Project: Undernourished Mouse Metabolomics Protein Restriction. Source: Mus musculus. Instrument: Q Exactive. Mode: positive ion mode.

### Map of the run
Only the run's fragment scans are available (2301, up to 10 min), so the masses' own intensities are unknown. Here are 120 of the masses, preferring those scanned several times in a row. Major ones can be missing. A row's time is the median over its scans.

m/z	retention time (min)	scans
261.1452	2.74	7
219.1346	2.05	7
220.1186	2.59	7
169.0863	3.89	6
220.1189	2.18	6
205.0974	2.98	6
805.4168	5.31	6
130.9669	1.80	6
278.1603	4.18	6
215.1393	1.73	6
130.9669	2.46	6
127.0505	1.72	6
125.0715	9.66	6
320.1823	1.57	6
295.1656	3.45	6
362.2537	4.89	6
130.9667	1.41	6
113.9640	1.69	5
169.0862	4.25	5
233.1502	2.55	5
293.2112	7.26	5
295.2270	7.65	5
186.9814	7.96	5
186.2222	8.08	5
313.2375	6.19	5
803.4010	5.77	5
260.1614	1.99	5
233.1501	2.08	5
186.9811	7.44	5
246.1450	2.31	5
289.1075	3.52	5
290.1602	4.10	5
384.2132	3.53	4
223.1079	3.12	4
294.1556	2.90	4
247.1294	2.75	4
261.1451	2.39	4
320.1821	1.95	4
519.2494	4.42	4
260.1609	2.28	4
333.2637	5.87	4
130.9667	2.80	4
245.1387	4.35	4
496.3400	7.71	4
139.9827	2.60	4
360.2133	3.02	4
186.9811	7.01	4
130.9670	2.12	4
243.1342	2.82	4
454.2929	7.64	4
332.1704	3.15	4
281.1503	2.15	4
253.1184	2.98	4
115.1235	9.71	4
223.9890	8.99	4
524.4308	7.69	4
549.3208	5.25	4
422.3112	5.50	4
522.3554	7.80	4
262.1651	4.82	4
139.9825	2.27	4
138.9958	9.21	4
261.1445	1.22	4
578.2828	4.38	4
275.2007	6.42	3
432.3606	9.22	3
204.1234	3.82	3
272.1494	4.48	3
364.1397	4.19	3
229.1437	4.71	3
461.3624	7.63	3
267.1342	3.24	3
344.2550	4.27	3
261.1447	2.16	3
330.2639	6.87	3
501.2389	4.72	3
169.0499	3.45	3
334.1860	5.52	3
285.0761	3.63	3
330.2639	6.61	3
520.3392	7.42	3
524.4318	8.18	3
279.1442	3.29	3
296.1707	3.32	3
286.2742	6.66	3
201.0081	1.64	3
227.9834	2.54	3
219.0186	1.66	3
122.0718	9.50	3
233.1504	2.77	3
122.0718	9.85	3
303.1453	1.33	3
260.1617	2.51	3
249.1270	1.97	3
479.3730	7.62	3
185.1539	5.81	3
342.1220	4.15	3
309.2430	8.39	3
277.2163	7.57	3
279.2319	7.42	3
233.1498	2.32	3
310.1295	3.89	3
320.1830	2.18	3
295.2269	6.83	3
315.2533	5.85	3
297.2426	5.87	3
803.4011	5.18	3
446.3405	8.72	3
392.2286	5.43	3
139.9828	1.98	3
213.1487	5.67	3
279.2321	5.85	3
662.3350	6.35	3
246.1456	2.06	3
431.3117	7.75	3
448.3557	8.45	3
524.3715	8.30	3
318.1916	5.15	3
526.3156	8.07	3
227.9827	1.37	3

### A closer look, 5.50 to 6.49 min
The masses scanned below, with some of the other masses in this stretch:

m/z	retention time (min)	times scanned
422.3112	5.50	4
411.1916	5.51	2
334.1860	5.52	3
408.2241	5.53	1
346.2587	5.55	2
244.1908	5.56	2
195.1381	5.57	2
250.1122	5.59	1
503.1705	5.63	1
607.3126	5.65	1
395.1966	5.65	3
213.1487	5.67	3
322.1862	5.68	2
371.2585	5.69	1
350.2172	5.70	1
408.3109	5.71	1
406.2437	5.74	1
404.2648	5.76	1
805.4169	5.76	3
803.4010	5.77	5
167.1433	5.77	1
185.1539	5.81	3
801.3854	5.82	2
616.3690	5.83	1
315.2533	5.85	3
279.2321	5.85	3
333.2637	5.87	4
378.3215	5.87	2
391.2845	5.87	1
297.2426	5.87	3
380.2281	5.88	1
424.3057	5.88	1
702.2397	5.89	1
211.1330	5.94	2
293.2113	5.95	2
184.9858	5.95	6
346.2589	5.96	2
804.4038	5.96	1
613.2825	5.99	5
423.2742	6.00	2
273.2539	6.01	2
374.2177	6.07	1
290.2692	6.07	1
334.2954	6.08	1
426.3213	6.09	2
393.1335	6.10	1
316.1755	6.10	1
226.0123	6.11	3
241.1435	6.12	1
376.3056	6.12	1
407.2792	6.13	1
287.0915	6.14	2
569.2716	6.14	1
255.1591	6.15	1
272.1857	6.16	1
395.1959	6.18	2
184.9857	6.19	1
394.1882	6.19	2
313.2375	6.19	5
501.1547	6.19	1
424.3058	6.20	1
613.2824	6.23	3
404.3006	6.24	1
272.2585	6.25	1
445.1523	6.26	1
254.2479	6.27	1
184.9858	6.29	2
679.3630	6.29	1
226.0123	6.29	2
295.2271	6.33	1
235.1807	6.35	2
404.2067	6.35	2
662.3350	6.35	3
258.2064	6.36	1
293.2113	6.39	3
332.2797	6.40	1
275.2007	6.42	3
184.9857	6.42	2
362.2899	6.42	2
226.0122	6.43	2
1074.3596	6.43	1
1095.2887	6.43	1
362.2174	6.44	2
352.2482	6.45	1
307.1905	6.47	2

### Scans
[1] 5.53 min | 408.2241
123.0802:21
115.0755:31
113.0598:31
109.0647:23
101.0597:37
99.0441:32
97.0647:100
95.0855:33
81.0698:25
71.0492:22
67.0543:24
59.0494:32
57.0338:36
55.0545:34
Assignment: Ion C18H34NO9+, likely [M+NH4]+ of C18H30O9; structure open. Estimated probability 0.96.

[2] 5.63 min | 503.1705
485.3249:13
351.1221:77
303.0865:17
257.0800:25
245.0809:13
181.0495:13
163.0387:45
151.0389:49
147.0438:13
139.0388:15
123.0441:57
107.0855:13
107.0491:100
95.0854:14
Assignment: Ion C29H27O8+, likely [M+H]+ of C29H26O8; structure open. Estimated probability 0.95. Likely class: Diarylheptanoids.

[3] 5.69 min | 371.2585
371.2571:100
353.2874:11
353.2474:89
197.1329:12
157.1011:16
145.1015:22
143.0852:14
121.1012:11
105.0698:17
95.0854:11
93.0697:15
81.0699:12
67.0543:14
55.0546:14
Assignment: Ion C24H35O3+, likely [M+H-2H2O]+ of C24H38O5; structure open. Estimated probability 0.82. Likely class: Steroids and steroid derivatives.
Structure candidates, most likely first:
- 0.20 CC(CCC(=O)O)C1CCC2=C3C(O)CC4CC(O)CCC4(C)C3CC(O)C21C as [M+H-2H2O]+
- 0.06 3-Oxo-5beta-chola-7,11-dien-24-oic Acid, CC(CCC(=O)O)C1CCC2C3=CCC4CC(=O)CCC4(C)C3C=CC21C as [M+H]+
- 0.74 something else

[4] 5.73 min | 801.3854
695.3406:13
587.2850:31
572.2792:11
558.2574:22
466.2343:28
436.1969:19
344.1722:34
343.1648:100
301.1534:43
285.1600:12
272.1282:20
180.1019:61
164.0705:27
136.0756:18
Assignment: Low-mass fragments fit 136.0756 C8H10NO+. Commonly read as 136.0756 (tyrosine immonium), though other structures fit.

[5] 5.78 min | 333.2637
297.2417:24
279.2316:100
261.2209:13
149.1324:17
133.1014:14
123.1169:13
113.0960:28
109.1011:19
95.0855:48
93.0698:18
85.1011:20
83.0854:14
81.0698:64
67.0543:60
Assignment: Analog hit: FA 18:1;O2 | [M+H]+ | delta +18.0106 | +H2O. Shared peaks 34, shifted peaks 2. Ion formula C18H37O5+. Likely change: water added: a hydrated form, or a less dehydrated ion of the same compound. Treat the relationship as a lead only.

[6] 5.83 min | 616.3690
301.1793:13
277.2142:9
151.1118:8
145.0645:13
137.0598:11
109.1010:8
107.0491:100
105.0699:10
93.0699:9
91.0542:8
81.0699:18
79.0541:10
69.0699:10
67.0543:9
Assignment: Formula candidates: C31H54NO11+, score 0.69. Low-mass fragments fit 107.0491 C7H7O+, 105.0699 C8H9+, 81.0699 C6H9+, 79.0541 C6H7+, 69.0699 C5H9+.

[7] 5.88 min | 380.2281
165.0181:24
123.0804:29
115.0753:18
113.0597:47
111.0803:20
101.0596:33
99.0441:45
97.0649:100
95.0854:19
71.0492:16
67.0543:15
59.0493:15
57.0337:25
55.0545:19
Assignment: Ion C17H34NO8+, likely [M+NH4]+ of C17H30O8; structure open. Estimated probability 0.93.

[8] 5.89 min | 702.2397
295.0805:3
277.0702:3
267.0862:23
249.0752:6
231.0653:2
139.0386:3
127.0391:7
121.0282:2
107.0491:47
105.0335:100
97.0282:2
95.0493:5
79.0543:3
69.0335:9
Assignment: Ion C34H40NO15+, likely [M+NH4]+ of C34H36O15; structure open. Estimated probability 0.98.

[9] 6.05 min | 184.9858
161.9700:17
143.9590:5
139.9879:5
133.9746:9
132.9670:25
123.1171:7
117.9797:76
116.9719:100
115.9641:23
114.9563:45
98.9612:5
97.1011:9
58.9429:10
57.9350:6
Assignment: Likely inorganic or metal-containing ion. Estimated probability 0.80.

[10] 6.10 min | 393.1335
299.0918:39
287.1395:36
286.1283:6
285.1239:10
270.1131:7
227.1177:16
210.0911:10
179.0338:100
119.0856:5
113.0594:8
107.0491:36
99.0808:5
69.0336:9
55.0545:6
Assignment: Ion C23H21O6+, likely [M+H]+ of C23H20O6; structure open. Estimated probability 0.96. Likely class: Diarylheptanoids.
Structure candidates for C23H20O6 [M+H]+, most likely first:
- 0.09 COc1cc(O)c(Cc2ccccc2O)c(O)c1C(=O)C=Cc1ccc(O)cc1
- 0.05 COc1cc(O)c(Cc2ccccc2O)c2c1C(=O)CC(c1ccc(O)cc1)O2 (in silico)
- 0.05 Methylphelligrin B, COc1cc(O)c2c(c1Cc1ccccc1O)OC(c1ccc(O)cc1)CC2=O
- 0.04 methylphelligrin A, COc1cc2c(c(O)c1Cc1ccccc1O)C(=O)CC(c1ccc(O)cc1)O2
- 0.77 something else

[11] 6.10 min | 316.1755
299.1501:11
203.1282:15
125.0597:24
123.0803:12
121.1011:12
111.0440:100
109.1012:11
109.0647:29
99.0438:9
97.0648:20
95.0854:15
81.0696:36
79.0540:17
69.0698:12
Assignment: Ion C15H26NO6+, likely [M+NH4]+ of C15H22O6; structure open. Estimated probability 0.93.

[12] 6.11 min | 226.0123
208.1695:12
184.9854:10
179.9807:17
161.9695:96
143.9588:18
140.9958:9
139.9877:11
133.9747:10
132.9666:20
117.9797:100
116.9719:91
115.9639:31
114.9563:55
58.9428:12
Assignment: Likely inorganic or metal-containing ion. Estimated probability 0.80.

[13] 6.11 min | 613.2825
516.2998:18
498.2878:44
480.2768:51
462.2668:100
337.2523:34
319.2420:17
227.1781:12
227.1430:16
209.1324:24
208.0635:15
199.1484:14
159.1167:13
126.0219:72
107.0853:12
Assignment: Ion formula C26H49N2O10S2+; adduct and structure open. Estimated probability 0.97. Likely class: Steroids and steroid derivatives.

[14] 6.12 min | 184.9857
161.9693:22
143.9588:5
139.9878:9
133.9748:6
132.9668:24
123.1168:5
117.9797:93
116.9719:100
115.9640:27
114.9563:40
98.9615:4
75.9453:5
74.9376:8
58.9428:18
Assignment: Likely inorganic or metal-containing ion. Estimated probability 0.80.

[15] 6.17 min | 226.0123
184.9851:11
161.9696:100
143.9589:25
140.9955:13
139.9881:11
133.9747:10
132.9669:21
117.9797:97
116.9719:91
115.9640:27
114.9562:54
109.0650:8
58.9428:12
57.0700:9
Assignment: Likely inorganic or metal-containing ion. Estimated probability 0.80.

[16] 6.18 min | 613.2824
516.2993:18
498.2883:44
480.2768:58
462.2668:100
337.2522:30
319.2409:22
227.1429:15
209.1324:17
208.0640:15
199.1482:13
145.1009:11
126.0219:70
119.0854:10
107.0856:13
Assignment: Ion formula C26H49N2O10S2+; adduct and structure open. Estimated probability 0.97. Likely class: Steroids and steroid derivatives.

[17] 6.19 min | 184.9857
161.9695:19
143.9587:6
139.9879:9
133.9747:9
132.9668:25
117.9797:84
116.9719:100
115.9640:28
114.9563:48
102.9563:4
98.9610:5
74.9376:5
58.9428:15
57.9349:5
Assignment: Likely inorganic or metal-containing ion. Estimated probability 0.80.

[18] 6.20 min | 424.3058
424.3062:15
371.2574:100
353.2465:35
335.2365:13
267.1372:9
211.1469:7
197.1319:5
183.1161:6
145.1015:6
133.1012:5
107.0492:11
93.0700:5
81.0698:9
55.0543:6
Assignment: [M+NH4]+ of C24H38O5; best candidate, uncertain: 3-Dehydrocholic acid, CC(CCC(=O)O)C1CCC2C3C(O)CC4CC(=O)CCC4(C)C3CC(O)C12C. Estimated probability 0.51. Likely class: Steroids and steroid derivatives.
Structure candidates for C24H38O5 [M+NH4]+, most likely first:
- 0.51 3-Dehydrocholic acid, CC(CCC(=O)O)C1CCC2C3C(O)CC4CC(=O)CCC4(C)C3CC(O)C12C
- 0.05 CC(CCC(=O)O)C1CCC2C3C(O)CC4CC(O)CCC4(C)C3C(=O)CC12C
- 0.04 CC(CCC(=O)O)C1CCC2C3CCC4CC(O)CC(=O)C4(C)C3CC(O)C12C
- 0.40 something else

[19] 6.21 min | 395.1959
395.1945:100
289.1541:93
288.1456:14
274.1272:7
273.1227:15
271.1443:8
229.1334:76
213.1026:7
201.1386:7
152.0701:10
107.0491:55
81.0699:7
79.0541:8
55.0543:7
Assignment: Ion C23H27N2O4+, likely [M+H]+ of C23H26N2O4; structure open. Estimated probability 0.88.

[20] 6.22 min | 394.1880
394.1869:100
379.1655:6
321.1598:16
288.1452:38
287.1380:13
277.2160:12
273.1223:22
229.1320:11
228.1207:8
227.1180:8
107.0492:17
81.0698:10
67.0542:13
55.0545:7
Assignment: Tentative composition C21H24N5O3+. Estimated probability 0.59.
Structure candidates for C21H23N5O3 [M+H]+, most likely first:
- 0.10 O=C(NN=Cc1ccc([N+](=O)[O-])cc1)c1cc(C23CC4CC(CC(C4)C2)C3)[nH]n1
- 0.09 O=C(NN=Cc1cccc([N+](=O)[O-])c1)c1cc(C23CC4CC(CC(C4)C2)C3)[nH]n1
- 0.08 NC(=O)c1ccc(CNC(=O)C(Cc2cnc[nH]2)NCc2ccc(O)cc2)cc1
- 0.06 NC(=O)C(NC(=O)C(Cc1cnc[nH]1)NCc1ccc(O)cc1)c1ccccc1
- 0.67 something else

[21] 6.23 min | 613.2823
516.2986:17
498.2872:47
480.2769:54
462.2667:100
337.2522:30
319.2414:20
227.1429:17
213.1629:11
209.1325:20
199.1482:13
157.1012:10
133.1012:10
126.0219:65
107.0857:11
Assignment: Ion formula C26H49N2O10S2+; adduct and structure open. Estimated probability 0.97. Likely class: Steroids and steroid derivatives.

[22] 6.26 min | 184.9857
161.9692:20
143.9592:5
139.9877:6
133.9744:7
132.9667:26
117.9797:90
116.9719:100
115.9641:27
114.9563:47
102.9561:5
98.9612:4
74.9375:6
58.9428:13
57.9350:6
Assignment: Likely inorganic or metal-containing ion. Estimated probability 0.80.

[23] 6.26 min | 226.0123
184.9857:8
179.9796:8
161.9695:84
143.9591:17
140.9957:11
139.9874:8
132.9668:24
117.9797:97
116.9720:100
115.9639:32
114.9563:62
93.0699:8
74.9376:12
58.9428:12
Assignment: Likely inorganic or metal-containing ion. Estimated probability 0.80.

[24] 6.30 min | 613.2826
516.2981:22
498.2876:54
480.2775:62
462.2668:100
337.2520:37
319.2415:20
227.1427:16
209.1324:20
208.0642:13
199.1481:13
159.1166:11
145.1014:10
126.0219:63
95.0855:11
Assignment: Ion formula C26H49N2O10S2+; adduct and structure open. Estimated probability 0.97. Likely class: Steroids and steroid derivatives.

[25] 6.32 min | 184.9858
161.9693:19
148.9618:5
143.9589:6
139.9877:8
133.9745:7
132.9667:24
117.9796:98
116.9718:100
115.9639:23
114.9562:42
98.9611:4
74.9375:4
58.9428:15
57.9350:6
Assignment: Likely inorganic or metal-containing ion. Estimated probability 0.80.

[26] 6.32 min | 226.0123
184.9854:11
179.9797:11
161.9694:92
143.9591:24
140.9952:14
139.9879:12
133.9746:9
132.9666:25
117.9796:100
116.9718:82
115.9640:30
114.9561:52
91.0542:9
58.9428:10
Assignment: Likely inorganic or metal-containing ion. Estimated probability 0.80.

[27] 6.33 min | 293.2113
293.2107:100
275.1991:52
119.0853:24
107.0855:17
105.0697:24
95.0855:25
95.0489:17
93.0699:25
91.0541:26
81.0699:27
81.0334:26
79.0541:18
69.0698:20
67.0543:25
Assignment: Ion C18H29O3+, likely [M+H]+ of C18H28O3; structure open. Estimated probability 0.79. Likely class: Fatty Acyls.

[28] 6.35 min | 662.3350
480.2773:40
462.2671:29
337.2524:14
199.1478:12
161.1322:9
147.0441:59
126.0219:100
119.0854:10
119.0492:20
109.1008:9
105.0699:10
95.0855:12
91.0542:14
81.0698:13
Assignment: Ion C35H52NO9S+, likely [M+H]+ of C35H51NO9S; structure open. Estimated probability 0.85. Likely class: Steroids and steroid derivatives.

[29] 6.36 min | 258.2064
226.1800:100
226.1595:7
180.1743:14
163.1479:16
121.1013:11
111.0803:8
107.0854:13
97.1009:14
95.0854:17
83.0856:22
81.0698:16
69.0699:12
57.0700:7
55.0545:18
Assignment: Ion C14H28NO3+, likely [M+H]+ of C14H27NO3; structure open. Estimated probability 0.98.

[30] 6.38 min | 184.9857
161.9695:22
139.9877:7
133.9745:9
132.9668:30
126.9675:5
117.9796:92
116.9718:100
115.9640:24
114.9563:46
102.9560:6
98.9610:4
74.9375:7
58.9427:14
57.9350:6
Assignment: Likely inorganic or metal-containing ion. Estimated probability 0.80.

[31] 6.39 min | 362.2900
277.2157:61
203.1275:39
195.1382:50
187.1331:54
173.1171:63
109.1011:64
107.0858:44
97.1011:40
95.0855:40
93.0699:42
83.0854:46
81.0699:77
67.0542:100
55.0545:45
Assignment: Ion C19H40NO5+, likely [M+NH4]+ of C19H36O5; structure open. Estimated probability 0.98. Likely class: Fatty Acyls.

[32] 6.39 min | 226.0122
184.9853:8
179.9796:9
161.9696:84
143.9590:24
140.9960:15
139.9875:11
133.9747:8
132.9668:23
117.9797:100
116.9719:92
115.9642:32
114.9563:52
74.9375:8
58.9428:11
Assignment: Likely inorganic or metal-containing ion. Estimated probability 0.80.

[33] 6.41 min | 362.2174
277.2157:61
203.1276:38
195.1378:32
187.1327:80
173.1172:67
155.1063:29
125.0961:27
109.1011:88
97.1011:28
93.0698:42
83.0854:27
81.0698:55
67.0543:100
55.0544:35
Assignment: Tentative composition C17H32NO7+. This spectrum alone may not be enough to confirm it. Estimated probability 0.63.

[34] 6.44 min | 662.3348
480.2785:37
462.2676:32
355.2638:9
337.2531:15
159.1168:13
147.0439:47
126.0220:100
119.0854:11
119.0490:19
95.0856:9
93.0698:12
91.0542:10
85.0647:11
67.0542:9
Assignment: Ion C35H52NO9S+, likely [M+H]+ of C35H51NO9S; structure open. Estimated probability 0.86. Likely class: Steroids and steroid derivatives.

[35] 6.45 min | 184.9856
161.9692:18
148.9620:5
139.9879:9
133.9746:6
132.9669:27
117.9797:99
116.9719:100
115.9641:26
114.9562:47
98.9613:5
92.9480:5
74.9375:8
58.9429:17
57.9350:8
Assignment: Likely inorganic or metal-containing ion. Estimated probability 0.80.

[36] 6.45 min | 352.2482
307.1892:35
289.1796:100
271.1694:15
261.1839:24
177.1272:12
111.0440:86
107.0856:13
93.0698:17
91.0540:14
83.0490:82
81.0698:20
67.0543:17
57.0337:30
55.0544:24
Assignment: Ion formula C20H34NO4+; adduct and structure open. Estimated probability 1.00.

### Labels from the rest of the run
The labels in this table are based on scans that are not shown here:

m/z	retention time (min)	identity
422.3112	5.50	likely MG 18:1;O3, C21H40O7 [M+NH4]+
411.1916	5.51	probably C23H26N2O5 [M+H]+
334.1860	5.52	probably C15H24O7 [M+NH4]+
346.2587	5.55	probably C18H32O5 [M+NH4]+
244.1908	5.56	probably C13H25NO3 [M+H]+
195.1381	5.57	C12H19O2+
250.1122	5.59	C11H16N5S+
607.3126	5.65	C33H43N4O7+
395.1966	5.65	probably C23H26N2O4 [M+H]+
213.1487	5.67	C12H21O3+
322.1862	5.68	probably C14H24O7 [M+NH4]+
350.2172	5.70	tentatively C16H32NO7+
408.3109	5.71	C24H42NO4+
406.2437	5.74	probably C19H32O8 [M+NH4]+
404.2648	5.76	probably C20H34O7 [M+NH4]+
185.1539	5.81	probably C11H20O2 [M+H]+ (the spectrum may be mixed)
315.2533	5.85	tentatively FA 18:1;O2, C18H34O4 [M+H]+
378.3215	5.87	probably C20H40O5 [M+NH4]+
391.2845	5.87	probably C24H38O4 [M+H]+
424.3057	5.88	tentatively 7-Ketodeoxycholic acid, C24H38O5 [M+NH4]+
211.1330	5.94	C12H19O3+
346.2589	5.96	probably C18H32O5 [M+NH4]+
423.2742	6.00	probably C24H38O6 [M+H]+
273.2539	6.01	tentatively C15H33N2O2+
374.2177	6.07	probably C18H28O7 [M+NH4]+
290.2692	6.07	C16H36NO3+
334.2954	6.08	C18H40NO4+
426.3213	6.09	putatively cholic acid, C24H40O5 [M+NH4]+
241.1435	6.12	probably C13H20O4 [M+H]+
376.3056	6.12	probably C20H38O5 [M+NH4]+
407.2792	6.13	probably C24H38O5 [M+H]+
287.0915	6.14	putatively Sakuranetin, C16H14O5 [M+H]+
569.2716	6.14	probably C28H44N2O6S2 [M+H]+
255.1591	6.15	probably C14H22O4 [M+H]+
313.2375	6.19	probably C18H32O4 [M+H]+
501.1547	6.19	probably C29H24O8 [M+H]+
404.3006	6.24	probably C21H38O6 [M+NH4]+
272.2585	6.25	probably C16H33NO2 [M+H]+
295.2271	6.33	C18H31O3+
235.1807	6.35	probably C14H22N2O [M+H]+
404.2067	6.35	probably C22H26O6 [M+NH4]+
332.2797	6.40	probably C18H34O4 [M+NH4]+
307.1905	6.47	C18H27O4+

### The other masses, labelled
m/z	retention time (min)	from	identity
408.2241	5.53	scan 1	probably C18H30O9 [M+NH4]+
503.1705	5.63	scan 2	probably C29H26O8 [M+H]+
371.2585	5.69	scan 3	probably C24H38O5 [M+H-2H2O]+
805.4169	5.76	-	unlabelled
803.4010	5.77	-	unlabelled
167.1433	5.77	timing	probably [M+H-H2O]+ of the molecule that gives 185.1539 (C11H20O2)
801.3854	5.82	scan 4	unlabelled
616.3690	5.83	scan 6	unlabelled
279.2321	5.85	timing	probably [M+H-2H2O]+ of the molecule that gives 315.2533 (tentatively FA 18:1;O2)
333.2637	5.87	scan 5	C18H37O5+
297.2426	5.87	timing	probably [M+H-H2O]+ of the molecule that gives 315.2533 (tentatively FA 18:1;O2)
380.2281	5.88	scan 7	probably C17H30O8 [M+NH4]+
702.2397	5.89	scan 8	probably C34H36O15 [M+NH4]+
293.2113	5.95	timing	probably [M+H-2H2O]+ of the molecule that gives 346.2589 (C18H32O5)
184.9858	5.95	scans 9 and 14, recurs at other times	probably an inorganic or metal-containing ion (perhaps background, or a peak's tail)
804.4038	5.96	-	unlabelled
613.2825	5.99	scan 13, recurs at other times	C26H49N2O10S2+ (perhaps background, or a peak's tail)
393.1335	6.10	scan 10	probably C23H20O6 [M+H]+
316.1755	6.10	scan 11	probably C15H22O6 [M+NH4]+
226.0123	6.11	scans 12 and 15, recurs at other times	probably an inorganic or metal-containing ion (perhaps background, or a peak's tail)
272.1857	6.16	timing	probably [M+NH4]+ of the molecule that gives 255.1591 (C14H22O4)
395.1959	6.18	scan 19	probably C23H26N2O4 [M+H]+
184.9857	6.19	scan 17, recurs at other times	probably an inorganic or metal-containing ion (perhaps background, or a peak's tail)
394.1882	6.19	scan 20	tentatively C21H24N5O3+
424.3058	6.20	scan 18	tentatively 3-Dehydrocholic acid, C24H38O5 [M+NH4]+
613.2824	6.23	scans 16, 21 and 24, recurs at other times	C26H49N2O10S2+ (perhaps background, or a peak's tail)
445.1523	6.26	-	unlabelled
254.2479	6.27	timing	probably [M+H-H2O]+ of the molecule that gives 272.2585 (C16H33NO2)
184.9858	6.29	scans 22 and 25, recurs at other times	probably an inorganic or metal-containing ion (perhaps background, or a peak's tail)
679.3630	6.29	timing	probably [M+NH4]+ of the molecule that gives 662.3350 (C35H51NO9S)
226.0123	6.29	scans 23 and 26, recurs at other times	probably an inorganic or metal-containing ion (perhaps background, or a peak's tail)
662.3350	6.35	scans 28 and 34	probably C35H51NO9S [M+H]+
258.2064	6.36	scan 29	probably C14H27NO3 [M+H]+
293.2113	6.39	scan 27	probably C18H28O3 [M+H]+
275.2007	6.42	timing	probably [M+H-H2O]+ of the molecule that gives 293.2113 (C18H28O3)
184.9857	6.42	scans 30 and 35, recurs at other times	probably an inorganic or metal-containing ion (perhaps background, or a peak's tail)
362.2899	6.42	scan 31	probably C19H36O5 [M+NH4]+
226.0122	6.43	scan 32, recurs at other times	probably an inorganic or metal-containing ion (perhaps background, or a peak's tail)
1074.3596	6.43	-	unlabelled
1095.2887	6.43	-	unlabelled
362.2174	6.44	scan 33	tentatively C17H32NO7+
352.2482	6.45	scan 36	C20H34NO4+

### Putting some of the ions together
- At 5.81 min, 2 masses probably come from one molecule, C11H20O2: 185.1539 [M+H]+ and 167.1433 [M+H-H2O]+.
- At 5.85 min, 3 masses probably come from one molecule, tentatively FA 18:1;O2 (C18H34O4): 315.2533 [M+H]+, 297.2426 [M+H-H2O]+ and 279.2321 [M+H-2H2O]+.
- At 5.96 min, 2 masses probably come from one molecule, C18H32O5: 346.2589 [M+NH4]+ and 293.2113 [M+H-2H2O]+.
- At 6.15 min, 2 masses probably come from one molecule, C14H22O4: 255.1591 [M+H]+ and 272.1857 [M+NH4]+.
- At 6.25 min, 2 masses probably come from one molecule, C16H33NO2: 272.2585 [M+H]+ and 254.2479 [M+H-H2O]+.
- At 6.35 min, 2 masses probably come from one molecule, C35H51NO9S: 662.3350 [M+H]+ and 679.3630 [M+NH4]+.
- At 6.39 min, 2 masses probably come from one molecule, C18H28O3: 293.2113 [M+H]+ and 275.2007 [M+H-H2O]+.